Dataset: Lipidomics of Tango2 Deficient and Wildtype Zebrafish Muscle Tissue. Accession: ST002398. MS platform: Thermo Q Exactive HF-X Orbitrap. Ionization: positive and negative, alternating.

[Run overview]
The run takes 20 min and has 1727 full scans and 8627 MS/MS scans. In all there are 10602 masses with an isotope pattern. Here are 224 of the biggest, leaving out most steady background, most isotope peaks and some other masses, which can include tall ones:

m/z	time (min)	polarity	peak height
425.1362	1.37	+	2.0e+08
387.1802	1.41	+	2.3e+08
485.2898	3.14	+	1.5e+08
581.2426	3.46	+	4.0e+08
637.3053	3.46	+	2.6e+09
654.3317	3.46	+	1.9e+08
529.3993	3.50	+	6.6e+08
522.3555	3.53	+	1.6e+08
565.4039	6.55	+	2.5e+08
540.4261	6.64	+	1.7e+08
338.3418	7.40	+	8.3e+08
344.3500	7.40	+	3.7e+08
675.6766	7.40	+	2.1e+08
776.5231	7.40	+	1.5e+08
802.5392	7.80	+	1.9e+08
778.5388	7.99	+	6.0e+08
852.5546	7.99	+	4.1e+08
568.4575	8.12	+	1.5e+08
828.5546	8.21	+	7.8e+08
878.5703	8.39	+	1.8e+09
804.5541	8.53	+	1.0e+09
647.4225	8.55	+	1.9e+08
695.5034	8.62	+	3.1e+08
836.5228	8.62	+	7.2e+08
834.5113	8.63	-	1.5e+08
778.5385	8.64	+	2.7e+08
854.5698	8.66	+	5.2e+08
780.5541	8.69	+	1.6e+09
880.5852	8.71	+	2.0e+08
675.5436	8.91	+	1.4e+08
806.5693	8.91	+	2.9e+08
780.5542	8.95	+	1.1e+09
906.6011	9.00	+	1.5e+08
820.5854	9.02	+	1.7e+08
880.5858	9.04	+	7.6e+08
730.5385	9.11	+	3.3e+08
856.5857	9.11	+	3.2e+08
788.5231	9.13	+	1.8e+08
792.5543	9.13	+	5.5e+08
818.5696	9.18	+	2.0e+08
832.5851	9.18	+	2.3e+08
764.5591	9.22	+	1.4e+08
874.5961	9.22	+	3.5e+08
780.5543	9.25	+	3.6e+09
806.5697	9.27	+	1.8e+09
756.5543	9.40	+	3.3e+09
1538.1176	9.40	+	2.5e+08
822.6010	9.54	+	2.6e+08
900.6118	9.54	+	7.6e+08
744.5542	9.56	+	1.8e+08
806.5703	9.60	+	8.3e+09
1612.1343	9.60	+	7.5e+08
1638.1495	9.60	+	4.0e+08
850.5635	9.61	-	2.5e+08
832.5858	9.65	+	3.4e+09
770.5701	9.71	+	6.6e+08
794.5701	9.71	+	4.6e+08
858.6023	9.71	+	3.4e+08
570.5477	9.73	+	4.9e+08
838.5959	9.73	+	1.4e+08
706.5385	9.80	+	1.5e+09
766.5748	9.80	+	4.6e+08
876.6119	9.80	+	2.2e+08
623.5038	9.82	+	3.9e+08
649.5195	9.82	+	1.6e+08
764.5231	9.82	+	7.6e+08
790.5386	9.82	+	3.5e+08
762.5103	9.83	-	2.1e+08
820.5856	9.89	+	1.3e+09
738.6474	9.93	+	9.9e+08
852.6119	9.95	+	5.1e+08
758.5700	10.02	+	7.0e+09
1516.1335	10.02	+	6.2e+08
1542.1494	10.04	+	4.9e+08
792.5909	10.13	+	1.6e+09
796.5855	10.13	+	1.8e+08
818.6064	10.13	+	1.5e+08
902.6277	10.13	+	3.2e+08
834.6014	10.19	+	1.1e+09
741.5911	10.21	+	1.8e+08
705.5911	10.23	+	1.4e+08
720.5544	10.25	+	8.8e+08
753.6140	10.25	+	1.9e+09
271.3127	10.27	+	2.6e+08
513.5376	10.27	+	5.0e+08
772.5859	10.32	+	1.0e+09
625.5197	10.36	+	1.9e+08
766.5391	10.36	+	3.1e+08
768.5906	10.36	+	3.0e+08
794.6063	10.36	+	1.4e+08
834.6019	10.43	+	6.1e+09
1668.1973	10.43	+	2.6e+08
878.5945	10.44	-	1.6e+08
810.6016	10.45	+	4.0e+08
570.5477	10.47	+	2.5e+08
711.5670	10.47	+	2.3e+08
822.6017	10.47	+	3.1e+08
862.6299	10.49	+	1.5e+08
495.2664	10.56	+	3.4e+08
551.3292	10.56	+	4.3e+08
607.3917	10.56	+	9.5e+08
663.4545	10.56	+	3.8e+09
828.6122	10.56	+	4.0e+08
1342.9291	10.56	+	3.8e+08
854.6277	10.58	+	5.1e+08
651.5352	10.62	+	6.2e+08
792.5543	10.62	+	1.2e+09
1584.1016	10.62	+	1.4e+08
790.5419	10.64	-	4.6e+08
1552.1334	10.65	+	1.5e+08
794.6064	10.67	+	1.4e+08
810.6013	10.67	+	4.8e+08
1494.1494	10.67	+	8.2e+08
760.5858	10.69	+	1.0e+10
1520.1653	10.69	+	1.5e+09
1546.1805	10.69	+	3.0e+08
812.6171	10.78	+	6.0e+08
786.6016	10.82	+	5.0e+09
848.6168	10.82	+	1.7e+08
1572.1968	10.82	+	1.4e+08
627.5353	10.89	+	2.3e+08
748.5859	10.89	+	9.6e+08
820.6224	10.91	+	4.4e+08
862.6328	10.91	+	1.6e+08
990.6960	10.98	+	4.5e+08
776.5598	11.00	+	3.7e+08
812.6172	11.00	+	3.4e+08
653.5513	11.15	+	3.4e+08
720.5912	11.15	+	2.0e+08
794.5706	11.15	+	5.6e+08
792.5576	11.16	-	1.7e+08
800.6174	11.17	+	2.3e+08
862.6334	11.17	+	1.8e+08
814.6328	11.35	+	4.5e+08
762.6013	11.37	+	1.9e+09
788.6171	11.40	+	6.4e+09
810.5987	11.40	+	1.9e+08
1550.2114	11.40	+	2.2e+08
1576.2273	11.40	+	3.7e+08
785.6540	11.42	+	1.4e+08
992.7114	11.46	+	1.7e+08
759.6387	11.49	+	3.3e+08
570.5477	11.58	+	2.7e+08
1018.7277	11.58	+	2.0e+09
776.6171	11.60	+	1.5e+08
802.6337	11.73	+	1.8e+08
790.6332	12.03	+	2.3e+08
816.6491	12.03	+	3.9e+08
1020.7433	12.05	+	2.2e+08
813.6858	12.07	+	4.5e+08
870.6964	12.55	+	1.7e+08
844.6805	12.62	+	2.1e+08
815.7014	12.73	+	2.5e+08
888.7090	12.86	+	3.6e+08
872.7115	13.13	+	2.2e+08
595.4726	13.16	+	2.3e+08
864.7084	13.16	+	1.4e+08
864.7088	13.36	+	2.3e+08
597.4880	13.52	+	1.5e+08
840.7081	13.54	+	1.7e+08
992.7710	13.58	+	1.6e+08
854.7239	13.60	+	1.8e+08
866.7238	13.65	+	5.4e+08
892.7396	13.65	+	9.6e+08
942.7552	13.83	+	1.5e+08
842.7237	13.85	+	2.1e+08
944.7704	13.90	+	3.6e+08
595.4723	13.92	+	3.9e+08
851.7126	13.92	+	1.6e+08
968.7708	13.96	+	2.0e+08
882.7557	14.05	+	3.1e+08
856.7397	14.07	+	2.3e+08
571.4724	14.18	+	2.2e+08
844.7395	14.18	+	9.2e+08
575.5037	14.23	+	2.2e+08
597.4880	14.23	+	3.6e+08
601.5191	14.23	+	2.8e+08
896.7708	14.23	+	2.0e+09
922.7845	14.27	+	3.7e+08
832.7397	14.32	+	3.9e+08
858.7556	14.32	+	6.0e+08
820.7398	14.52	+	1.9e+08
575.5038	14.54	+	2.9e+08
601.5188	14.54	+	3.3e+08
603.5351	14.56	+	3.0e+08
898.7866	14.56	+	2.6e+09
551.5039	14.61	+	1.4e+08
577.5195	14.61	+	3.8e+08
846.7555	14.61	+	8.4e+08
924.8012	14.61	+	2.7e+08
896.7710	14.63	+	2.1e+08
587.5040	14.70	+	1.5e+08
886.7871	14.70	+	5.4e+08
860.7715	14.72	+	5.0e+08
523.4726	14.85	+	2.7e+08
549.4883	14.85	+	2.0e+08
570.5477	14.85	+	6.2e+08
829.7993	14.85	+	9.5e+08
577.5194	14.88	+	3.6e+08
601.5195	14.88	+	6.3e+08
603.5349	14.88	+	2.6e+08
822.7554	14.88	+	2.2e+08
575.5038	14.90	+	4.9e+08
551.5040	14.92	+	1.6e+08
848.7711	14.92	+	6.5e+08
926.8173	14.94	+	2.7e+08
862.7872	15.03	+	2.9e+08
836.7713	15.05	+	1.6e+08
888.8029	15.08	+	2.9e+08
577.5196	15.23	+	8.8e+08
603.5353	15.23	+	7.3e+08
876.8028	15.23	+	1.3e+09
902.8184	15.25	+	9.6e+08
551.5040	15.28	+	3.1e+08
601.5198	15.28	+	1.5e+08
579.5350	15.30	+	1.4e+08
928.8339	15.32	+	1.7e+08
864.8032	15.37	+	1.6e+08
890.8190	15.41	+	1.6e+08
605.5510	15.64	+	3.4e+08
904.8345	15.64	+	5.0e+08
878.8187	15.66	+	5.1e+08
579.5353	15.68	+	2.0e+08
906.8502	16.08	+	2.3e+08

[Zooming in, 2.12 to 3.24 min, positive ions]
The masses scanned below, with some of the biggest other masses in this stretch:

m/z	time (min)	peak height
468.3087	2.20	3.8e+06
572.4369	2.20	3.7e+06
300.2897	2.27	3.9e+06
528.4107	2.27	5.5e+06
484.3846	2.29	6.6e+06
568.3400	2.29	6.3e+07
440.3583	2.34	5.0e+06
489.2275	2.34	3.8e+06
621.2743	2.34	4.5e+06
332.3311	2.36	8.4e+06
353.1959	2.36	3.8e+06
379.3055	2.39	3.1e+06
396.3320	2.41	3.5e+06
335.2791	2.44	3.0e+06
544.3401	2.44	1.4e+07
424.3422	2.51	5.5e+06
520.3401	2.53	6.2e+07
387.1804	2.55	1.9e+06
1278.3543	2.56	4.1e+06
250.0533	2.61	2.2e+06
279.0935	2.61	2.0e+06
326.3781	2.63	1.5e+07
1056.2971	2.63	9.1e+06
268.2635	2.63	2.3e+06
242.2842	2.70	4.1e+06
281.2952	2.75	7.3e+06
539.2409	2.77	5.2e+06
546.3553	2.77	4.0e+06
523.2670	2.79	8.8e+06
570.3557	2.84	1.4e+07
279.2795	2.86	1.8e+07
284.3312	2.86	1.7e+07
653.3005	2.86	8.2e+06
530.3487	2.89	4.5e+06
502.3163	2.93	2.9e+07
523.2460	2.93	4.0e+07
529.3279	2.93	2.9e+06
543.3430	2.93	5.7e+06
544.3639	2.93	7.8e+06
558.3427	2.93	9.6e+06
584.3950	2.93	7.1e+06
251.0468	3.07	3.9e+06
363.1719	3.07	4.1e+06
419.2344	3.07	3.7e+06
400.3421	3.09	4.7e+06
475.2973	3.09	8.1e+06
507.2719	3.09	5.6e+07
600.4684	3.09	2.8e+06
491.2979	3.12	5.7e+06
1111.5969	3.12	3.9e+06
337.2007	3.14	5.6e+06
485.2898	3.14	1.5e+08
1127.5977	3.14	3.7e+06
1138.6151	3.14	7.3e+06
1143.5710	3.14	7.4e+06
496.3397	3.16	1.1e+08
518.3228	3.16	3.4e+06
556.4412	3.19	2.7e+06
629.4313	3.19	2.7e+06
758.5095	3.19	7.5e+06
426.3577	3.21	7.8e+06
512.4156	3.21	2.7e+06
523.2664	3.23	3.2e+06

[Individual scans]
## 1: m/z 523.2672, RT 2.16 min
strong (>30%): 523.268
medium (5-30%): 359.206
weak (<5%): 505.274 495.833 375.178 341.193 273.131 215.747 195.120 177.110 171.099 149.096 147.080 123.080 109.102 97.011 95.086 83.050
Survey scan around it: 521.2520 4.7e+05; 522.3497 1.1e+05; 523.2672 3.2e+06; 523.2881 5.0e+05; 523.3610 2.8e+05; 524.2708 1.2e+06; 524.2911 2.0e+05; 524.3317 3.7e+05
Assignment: Tentative composition C29H40NaO7+. (p = 0.54).
Assigned peaks:
- 83.050 C5H7O+
- 95.086 C7H11+
- 109.102 C8H13+
- 147.080 C10H11O+
- 149.096 C10H13O+
- 171.099 C7H16NaO3+
- 273.131 C11H22NaO6+
- 359.206 C16H32NaO7+
- 375.178 C19H28NaO6+
- 523.268 C29H40NaO7+ (precursor)

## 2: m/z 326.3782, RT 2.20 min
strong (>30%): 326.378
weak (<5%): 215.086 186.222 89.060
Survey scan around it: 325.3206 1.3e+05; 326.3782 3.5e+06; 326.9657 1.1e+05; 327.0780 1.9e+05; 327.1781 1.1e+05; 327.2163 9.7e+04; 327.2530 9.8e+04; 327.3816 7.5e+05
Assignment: Ion formula C22H48N+; adduct and structure open.

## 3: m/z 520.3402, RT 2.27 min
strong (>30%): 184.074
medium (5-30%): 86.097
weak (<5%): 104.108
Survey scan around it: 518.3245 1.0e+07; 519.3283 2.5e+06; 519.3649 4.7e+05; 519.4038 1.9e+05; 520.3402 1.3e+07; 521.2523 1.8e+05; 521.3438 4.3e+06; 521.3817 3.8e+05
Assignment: Probably LPC 18:2, C26H50NO7P, as [M+H]+. (p = 0.84).
Assigned peaks:
- 86.097 C5H12N+
- 184.074 C5H15NO4P+

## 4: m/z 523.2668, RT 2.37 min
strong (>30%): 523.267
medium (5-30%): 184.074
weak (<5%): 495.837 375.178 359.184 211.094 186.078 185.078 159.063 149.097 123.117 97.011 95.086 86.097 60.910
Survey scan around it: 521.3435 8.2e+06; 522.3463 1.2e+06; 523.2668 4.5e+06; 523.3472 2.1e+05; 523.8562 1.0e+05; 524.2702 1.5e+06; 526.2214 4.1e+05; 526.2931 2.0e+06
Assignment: Low-mass fragments fit 149.097 C10H13O+, 123.117 C9H15+, 95.086 C7H11+, 86.097 C5H12N+. No formula scored well. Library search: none.

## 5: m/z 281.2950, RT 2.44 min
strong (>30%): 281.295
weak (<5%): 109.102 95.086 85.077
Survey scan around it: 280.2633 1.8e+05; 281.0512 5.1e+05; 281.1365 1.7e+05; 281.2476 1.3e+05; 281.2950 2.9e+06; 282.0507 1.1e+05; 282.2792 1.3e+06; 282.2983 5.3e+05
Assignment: Tentative composition C18H37N2+. (p = 0.81).
Assigned peaks:
- 85.077 C4H9N2+
- 95.086 C7H11+
- 109.102 C8H13+
- 281.295 C18H37N2+ (precursor)

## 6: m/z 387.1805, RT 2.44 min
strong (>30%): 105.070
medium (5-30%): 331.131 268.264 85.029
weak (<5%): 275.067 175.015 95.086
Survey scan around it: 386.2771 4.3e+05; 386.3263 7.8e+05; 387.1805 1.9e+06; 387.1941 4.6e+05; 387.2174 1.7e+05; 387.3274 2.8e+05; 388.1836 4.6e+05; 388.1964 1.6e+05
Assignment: Likely formula C22H26O6 ([M+H]+, ion C22H27O6+). (p = 0.74).
Assigned peaks:
- 85.029 C4H5O2+
- 105.070 C8H9+
Chance of each structure for C22H26O6 [M+H]+:
- Cc1ccc(C2OC3COC(c4ccc(C)cc4)OC3C(C(O)CO)O2)cc1: 51%
- Cc1ccc(C2OCC(C(O)C(O)C3COC(c4ccc(C)cc4)O3)O2)cc1: 5%
- other: 44%

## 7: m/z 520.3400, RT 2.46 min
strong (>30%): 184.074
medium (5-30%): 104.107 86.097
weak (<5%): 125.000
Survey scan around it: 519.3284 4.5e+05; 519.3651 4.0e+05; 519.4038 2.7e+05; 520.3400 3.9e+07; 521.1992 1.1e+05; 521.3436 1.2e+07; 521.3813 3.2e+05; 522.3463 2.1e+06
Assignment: Lipid: LPC 18:2 (C26H50NO7P, [M+H]+).
Assigned peaks:
- 86.097 C5H12N+
- 104.107 C5H14NO+
- 184.074 C5H15NO4P+

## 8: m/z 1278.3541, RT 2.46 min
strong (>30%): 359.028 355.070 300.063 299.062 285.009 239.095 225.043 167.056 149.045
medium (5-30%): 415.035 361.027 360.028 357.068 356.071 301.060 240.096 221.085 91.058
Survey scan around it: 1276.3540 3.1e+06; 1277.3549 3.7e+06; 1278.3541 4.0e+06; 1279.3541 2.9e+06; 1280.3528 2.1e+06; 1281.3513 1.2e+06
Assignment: No formula scored well. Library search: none.

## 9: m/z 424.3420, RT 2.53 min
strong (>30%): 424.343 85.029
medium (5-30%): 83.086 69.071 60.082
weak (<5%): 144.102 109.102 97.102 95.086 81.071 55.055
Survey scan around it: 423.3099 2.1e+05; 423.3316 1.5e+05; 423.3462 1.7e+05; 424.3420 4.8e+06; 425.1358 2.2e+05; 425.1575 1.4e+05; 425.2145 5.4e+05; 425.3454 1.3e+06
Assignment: Ion formula C25H46NO4+; adduct and structure open. (p = 1.00). Class: Fatty Acyls.
Assigned peaks:
- 60.082 C3H10N+
- 69.071 C5H9+
- 83.086 C6H11+
- 85.029 C4H5O2+
- 97.102 C7H13+
- 144.102 C7H14NO2+
- 424.343 C25H46NO4+ (precursor)

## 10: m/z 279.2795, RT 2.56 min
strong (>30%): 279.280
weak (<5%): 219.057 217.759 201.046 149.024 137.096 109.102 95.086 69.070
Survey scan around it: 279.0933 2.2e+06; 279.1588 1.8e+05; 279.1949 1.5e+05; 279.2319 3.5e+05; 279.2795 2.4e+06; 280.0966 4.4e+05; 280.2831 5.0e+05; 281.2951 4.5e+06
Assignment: Low-mass fragments fit 109.102 C8H13+, 95.086 C7H11+, 69.070 C5H9+. No formula scored well. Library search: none. The spectrum may be mixed.

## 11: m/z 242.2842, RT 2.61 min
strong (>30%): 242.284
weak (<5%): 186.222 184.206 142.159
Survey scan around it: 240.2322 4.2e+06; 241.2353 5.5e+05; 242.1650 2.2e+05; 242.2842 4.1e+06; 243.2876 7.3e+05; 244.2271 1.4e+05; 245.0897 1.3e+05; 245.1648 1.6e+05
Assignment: [M]+ of C16H36N; best candidate, uncertain: Tetrabutylammonium, CCCC[N+](CCCC)(CCCC)CCCC. (p = 0.54). Class: Organonitrogen compounds.
Assigned peaks:
- 142.159 C9H20N+
- 184.206 C12H26N+ (loss of C4H10)
- 186.222 C12H28N+ (loss of C4H8)
- 242.284 C16H36N+ (precursor)
Chance of each structure for C16H36N [M]+:
- Tetrabutylammonium, CCCC[N+](CCCC)(CCCC)CCCC: 54%
- other: 46%

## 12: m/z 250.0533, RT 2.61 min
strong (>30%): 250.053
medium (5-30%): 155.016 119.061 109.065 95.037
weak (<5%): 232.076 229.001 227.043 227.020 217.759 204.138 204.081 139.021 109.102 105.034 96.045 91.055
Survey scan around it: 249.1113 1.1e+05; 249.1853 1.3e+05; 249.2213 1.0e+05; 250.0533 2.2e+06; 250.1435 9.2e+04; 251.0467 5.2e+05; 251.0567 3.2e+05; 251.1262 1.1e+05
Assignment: Low-mass fragments fit 109.065 C7H9O+, 96.045 C5H6NO+, 91.055 C7H7+. Possible markers: 91.055 (benzyl or tropylium). No formula scored well. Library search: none.

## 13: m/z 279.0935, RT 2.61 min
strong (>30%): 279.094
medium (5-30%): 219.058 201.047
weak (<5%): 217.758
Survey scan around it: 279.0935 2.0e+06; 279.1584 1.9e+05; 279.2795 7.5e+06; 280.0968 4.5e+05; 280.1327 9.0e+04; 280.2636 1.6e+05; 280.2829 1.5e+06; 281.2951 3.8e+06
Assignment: C18H15OP, seen as [M+H]+; assigned to Triphenylphosphine oxide, O=P(c1ccccc1)(c1ccccc1)c1ccccc1. The spectrum may be mixed.

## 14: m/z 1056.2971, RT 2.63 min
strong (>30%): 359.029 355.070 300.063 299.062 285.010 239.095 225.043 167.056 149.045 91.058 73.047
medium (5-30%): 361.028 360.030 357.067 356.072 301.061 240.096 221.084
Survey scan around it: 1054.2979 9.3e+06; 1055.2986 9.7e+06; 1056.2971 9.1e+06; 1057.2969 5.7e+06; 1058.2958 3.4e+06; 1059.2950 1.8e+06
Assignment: Likely siloxane background ion. (p = 0.95)

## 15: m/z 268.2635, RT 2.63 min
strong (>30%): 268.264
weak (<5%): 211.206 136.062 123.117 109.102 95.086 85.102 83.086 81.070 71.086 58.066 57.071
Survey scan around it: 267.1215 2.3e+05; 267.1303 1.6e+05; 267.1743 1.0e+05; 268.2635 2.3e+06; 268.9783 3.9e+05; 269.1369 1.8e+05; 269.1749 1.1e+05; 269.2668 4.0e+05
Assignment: Ion formula C17H34NO+; adduct and structure open. (p = 1.00).
Assigned peaks:
- 57.071 C4H9+
- 58.066 C3H8N+
- 71.086 C5H11+
- 81.070 C6H9+
- 83.086 C6H11+
- 85.102 C6H13+
- 95.086 C7H11+
- 109.102 C8H13+
- 123.117 C9H15+
- 211.206 C14H27O+ (loss of C3H7N)
- 268.264 C17H34NO+ (precursor)

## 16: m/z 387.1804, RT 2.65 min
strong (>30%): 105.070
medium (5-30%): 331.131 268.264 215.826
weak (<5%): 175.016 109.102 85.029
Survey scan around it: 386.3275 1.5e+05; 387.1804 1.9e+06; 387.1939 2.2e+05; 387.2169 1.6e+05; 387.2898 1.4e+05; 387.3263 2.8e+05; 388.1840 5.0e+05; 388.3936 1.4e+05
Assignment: [M+H]+ of C22H26O6; best candidate, uncertain: Cc1ccc(C2OC3COC(c4ccc(C)cc4)OC3C(C(O)CO)O2)cc1. A better scan would help confirm this. (p = 0.60).
Assigned peaks:
- 85.029 C4H5O2+
- 105.070 C8H9+
Chance of each structure for C22H26O6 [M+H]+:
- Cc1ccc(C2OC3COC(c4ccc(C)cc4)OC3C(C(O)CO)O2)cc1: 60%
- Cc1ccccc1C1OC2COC(c3ccccc3C)OC2C(C(O)CO)O1: 3%
- other: 37%

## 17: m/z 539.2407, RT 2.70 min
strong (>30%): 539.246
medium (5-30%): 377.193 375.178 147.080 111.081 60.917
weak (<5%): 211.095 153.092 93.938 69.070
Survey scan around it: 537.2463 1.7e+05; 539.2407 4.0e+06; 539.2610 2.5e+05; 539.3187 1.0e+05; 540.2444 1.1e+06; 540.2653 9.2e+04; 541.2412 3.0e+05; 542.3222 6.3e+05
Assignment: Low-mass fragments fit 153.092 C9H13O2+, 111.081 C7H11O+, 69.070 C5H9+. No formula scored well. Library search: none.

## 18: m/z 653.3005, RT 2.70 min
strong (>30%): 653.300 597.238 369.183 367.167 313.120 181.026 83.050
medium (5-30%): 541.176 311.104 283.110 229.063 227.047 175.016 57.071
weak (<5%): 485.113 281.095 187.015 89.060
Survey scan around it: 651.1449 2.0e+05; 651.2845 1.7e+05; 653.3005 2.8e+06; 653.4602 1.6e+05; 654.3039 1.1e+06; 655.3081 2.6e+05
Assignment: Tentative composition C33H51O9P2+. (p = 0.58).
Assigned peaks:
- 57.071 C4H9+
- 83.050 C5H7O+
- 175.016 C6H8O4P+
- 181.026 C5H10O5P+
- 187.015 C7H8O4P+
- 227.047 C10H12O4P+
- 229.063 C10H14O4P+
- 283.110 C14H20O4P+
- 313.120 C15H22O5P+
- 369.183 C19H30O5P+
- 541.176 C25H35O9P2+
- 597.238 C29H43O9P2+ (loss of C4H8)
- 653.300 C33H51O9P2+ (precursor)

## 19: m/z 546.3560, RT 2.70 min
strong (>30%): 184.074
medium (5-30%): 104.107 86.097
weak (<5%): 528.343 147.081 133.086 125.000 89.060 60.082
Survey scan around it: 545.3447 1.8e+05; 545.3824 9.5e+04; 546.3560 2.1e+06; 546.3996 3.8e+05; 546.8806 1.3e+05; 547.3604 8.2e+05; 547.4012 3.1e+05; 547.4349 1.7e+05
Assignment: [M+H]+ of LPC 20:3, C28H52NO7P (rule-based lipid annotation).
Assigned peaks:
- 86.097 C5H12N+
- 104.107 C5H14NO+
- 184.074 C5H15NO4P+

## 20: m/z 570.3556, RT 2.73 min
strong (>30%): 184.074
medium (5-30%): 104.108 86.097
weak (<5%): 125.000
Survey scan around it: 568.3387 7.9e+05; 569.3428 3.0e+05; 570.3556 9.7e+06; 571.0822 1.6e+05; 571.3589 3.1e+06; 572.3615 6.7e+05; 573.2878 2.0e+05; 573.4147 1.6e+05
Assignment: Level 3: LPC 22:5 | C30H52NO7P | [M+H]+.
Assigned peaks:
- 86.097 C5H12N+
- 104.108 C5H14NO+
- 184.074 C5H15NO4P+

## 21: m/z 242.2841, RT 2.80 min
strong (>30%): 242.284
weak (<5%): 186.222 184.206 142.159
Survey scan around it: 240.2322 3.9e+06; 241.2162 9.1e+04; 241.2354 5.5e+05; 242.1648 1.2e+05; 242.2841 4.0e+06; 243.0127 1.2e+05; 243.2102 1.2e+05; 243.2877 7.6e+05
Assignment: [M]+ of C16H36N; best candidate, uncertain: Tetrabutylammonium, CCCC[N+](CCCC)(CCCC)CCCC. (p = 0.54). Class: Organonitrogen compounds.
Assigned peaks:
- 142.159 C9H20N+
- 184.206 C12H26N+ (loss of C4H10)
- 186.222 C12H28N+ (loss of C4H8)
- 242.284 C16H36N+ (precursor)
Chance of each structure for C16H36N [M]+:
- Tetrabutylammonium, CCCC[N+](CCCC)(CCCC)CCCC: 54%
- other: 46%

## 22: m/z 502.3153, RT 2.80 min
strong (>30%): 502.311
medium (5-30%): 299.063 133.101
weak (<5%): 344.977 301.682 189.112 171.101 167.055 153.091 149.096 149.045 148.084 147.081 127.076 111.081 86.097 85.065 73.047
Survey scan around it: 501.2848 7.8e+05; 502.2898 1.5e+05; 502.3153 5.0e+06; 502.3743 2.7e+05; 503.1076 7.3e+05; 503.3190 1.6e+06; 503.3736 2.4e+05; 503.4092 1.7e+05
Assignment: Low-mass fragments fit 133.101 C10H13+, 111.081 C7H11O+, 86.097 C5H12N+, 85.065 C5H9O+. Possible markers: 86.097 (leucine or isoleucine immonium). No formula scored well. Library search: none.

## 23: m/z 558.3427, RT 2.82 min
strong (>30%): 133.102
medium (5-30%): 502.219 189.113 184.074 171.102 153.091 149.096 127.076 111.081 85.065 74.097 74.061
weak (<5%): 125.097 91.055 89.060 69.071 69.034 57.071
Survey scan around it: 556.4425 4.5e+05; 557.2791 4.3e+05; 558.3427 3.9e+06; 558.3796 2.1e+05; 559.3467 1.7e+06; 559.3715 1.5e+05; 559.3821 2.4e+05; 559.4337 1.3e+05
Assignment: Candidate ion formulas, none certain: C32H48NO7+ 0.74. Under C32H48NO7+: fragments: 189.113 C9H17O4+, 171.102 C9H15O3+, 153.091 C9H13O2+, 149.096 C10H13O+, 133.102 C10H13+, 127.076 C7H11O2+, 111.081 C7H11O+, 85.065 C5H9O+, 74.097 C4H12N+, 74.061 C3H8NO+. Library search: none.

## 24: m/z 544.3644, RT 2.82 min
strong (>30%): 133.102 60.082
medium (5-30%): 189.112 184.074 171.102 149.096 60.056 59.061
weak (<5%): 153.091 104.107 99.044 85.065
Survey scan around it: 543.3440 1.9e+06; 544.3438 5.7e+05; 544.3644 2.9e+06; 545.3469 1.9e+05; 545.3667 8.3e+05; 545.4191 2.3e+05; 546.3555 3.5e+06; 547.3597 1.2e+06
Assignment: Low-mass fragments fit 133.102 C10H13+, 60.082 C3H10N+, 59.061 C2H7N2+. No formula scored well. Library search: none.

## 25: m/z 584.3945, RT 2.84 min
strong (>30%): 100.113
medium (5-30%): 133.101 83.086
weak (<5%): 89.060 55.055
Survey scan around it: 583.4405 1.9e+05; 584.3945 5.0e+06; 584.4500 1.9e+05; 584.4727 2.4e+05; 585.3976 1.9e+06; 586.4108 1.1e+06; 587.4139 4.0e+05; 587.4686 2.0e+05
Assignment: Candidate ion formulas, none certain: C35H54NO6+ 0.76. Under C35H54NO6+: peaks explained: 133.101 C10H13+, 100.113 C6H14N+, 83.086 C6H11+. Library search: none.

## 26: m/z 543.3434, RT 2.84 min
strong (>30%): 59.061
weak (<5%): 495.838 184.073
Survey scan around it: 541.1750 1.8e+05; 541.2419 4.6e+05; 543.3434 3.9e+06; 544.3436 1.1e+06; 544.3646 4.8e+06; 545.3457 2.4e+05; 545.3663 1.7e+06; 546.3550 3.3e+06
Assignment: Tentative composition C31H47N2O6+. This ion alone may not settle the call. (p = 0.85).
Assigned peaks:
- 59.061 C2H7N2+

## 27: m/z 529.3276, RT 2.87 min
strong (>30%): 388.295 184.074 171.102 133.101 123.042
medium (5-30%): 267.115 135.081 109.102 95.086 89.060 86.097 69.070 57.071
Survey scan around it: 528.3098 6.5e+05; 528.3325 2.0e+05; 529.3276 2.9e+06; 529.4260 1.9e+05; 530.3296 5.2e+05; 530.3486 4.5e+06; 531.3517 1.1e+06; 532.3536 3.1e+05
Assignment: Candidate ion formulas, none certain: C30H45N2O6+ 0.52. Under C30H45N2O6+: fragments: 267.115 C16H15N2O2+, 171.102 C9H15O3+, 135.081 C9H11O+, 133.101 C10H13+, 109.102 C8H13+, 95.086 C7H11+, 86.097 C5H12N+, 69.070 C5H9+, 57.071 C4H9+. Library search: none.

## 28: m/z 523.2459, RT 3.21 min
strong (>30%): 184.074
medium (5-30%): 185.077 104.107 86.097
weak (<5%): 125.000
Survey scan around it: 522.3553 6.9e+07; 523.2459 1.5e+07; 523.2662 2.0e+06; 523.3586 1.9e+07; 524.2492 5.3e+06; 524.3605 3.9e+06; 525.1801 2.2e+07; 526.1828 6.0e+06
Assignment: Low-mass fragments fit 104.107 C5H14NO+, 86.097 C5H12N+. No formula scored well. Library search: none. The spectrum may be mixed.

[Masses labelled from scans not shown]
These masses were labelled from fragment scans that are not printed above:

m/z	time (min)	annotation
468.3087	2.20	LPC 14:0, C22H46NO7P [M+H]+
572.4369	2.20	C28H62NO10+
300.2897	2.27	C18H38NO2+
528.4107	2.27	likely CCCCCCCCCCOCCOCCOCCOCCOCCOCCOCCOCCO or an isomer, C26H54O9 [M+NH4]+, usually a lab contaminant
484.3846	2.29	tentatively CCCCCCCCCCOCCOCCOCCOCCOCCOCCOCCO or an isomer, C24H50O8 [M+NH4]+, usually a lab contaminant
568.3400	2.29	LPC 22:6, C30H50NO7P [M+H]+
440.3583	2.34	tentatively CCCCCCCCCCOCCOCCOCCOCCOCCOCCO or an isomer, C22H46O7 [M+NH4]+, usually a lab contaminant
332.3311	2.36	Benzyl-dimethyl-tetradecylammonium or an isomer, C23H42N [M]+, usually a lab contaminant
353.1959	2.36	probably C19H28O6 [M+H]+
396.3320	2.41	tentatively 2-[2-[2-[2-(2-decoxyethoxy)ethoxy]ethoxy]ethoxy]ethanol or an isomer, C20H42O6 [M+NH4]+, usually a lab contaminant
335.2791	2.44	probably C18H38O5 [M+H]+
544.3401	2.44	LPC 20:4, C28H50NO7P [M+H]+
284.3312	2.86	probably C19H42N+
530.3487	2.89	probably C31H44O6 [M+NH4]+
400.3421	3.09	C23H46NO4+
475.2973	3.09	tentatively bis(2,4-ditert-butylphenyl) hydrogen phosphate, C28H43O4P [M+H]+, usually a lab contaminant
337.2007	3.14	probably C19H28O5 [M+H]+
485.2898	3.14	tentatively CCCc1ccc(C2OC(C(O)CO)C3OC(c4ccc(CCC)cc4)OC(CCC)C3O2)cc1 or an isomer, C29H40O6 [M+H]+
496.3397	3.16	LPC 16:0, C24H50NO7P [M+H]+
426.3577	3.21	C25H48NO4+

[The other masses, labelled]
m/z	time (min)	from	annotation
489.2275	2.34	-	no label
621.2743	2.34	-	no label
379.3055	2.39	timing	probably [M+H]+ of the molecule that gives 396.3320 (C20H42O6), usually a lab contaminant
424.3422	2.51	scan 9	C25H46NO4+
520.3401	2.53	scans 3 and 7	likely LPC 18:2, C26H50NO7P [M+H]+
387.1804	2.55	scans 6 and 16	tentatively Cc1ccc(C2OC3COC(c4ccc(C)cc4)OC3C(C(O)CO)O2)cc1, C22H26O6 [M+H]+
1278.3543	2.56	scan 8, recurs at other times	no label (perhaps background, or a peak's tail)
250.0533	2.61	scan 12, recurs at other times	no label (perhaps background, or a peak's tail)
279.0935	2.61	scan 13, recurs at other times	likely Triphenylphosphine oxide, C18H15OP [M+H]+ (the spectrum may be mixed), usually a lab contaminant (perhaps background, or a peak's tail)
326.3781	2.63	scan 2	probably C22H48N+
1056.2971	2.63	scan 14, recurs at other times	probably a siloxane background ion (perhaps background, or a peak's tail)
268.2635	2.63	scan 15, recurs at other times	C17H34NO+ (perhaps background, or a peak's tail)
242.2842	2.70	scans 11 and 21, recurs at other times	tentatively Tetrabutylammonium, C16H36N [M]+, usually a lab contaminant (perhaps background, or a peak's tail)
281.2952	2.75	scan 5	tentatively C18H37N2+
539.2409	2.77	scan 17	no label
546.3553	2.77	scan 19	LPC 20:3, C28H52NO7P [M+H]+
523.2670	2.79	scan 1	tentatively C29H40NaO7+
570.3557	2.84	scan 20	LPC 22:5, C30H52NO7P [M+H]+
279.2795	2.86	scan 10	no label
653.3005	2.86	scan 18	tentatively C33H51O9P2+
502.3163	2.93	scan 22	no label
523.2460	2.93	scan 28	no label
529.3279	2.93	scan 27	no label
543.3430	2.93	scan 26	tentatively C31H47N2O6+
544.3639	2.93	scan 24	no label
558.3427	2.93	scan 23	no label
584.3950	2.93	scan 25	no label
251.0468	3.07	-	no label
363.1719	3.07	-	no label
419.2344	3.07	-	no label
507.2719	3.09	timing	probably [M+Na]+ of the molecule that gives 485.2898 (C29H40O6)
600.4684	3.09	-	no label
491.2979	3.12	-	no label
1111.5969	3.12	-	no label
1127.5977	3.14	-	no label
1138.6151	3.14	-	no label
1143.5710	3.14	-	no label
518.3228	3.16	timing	probably [M+Na]+ of the molecule that gives 496.3397 (LPC 16:0)
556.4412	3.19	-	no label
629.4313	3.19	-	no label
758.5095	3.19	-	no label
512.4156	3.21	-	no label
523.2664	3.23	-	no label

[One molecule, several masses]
- At 2.41 min, 2 masses probably come from one molecule, tentatively 2-[2-[2-[2-(2-decoxyethoxy)ethoxy]ethoxy]ethoxy]ethanol or an isomer (C20H42O6), usually a lab contaminant: 396.3320 [M+NH4]+ and 379.3055 [M+H]+.
- At 3.14 min, 2 masses probably come from one molecule, tentatively CCCc1ccc(C2OC(C(O)CO)C3OC(c4ccc(CCC)cc4)OC(CCC)C3O2)cc1 or an isomer (C29H40O6): 485.2898 [M+H]+ and 507.2719 [M+Na]+.
- At 3.16 min, 2 masses probably come from one molecule, LPC 16:0 (C24H50NO7P): 496.3397 [M+H]+ and 518.3228 [M+Na]+.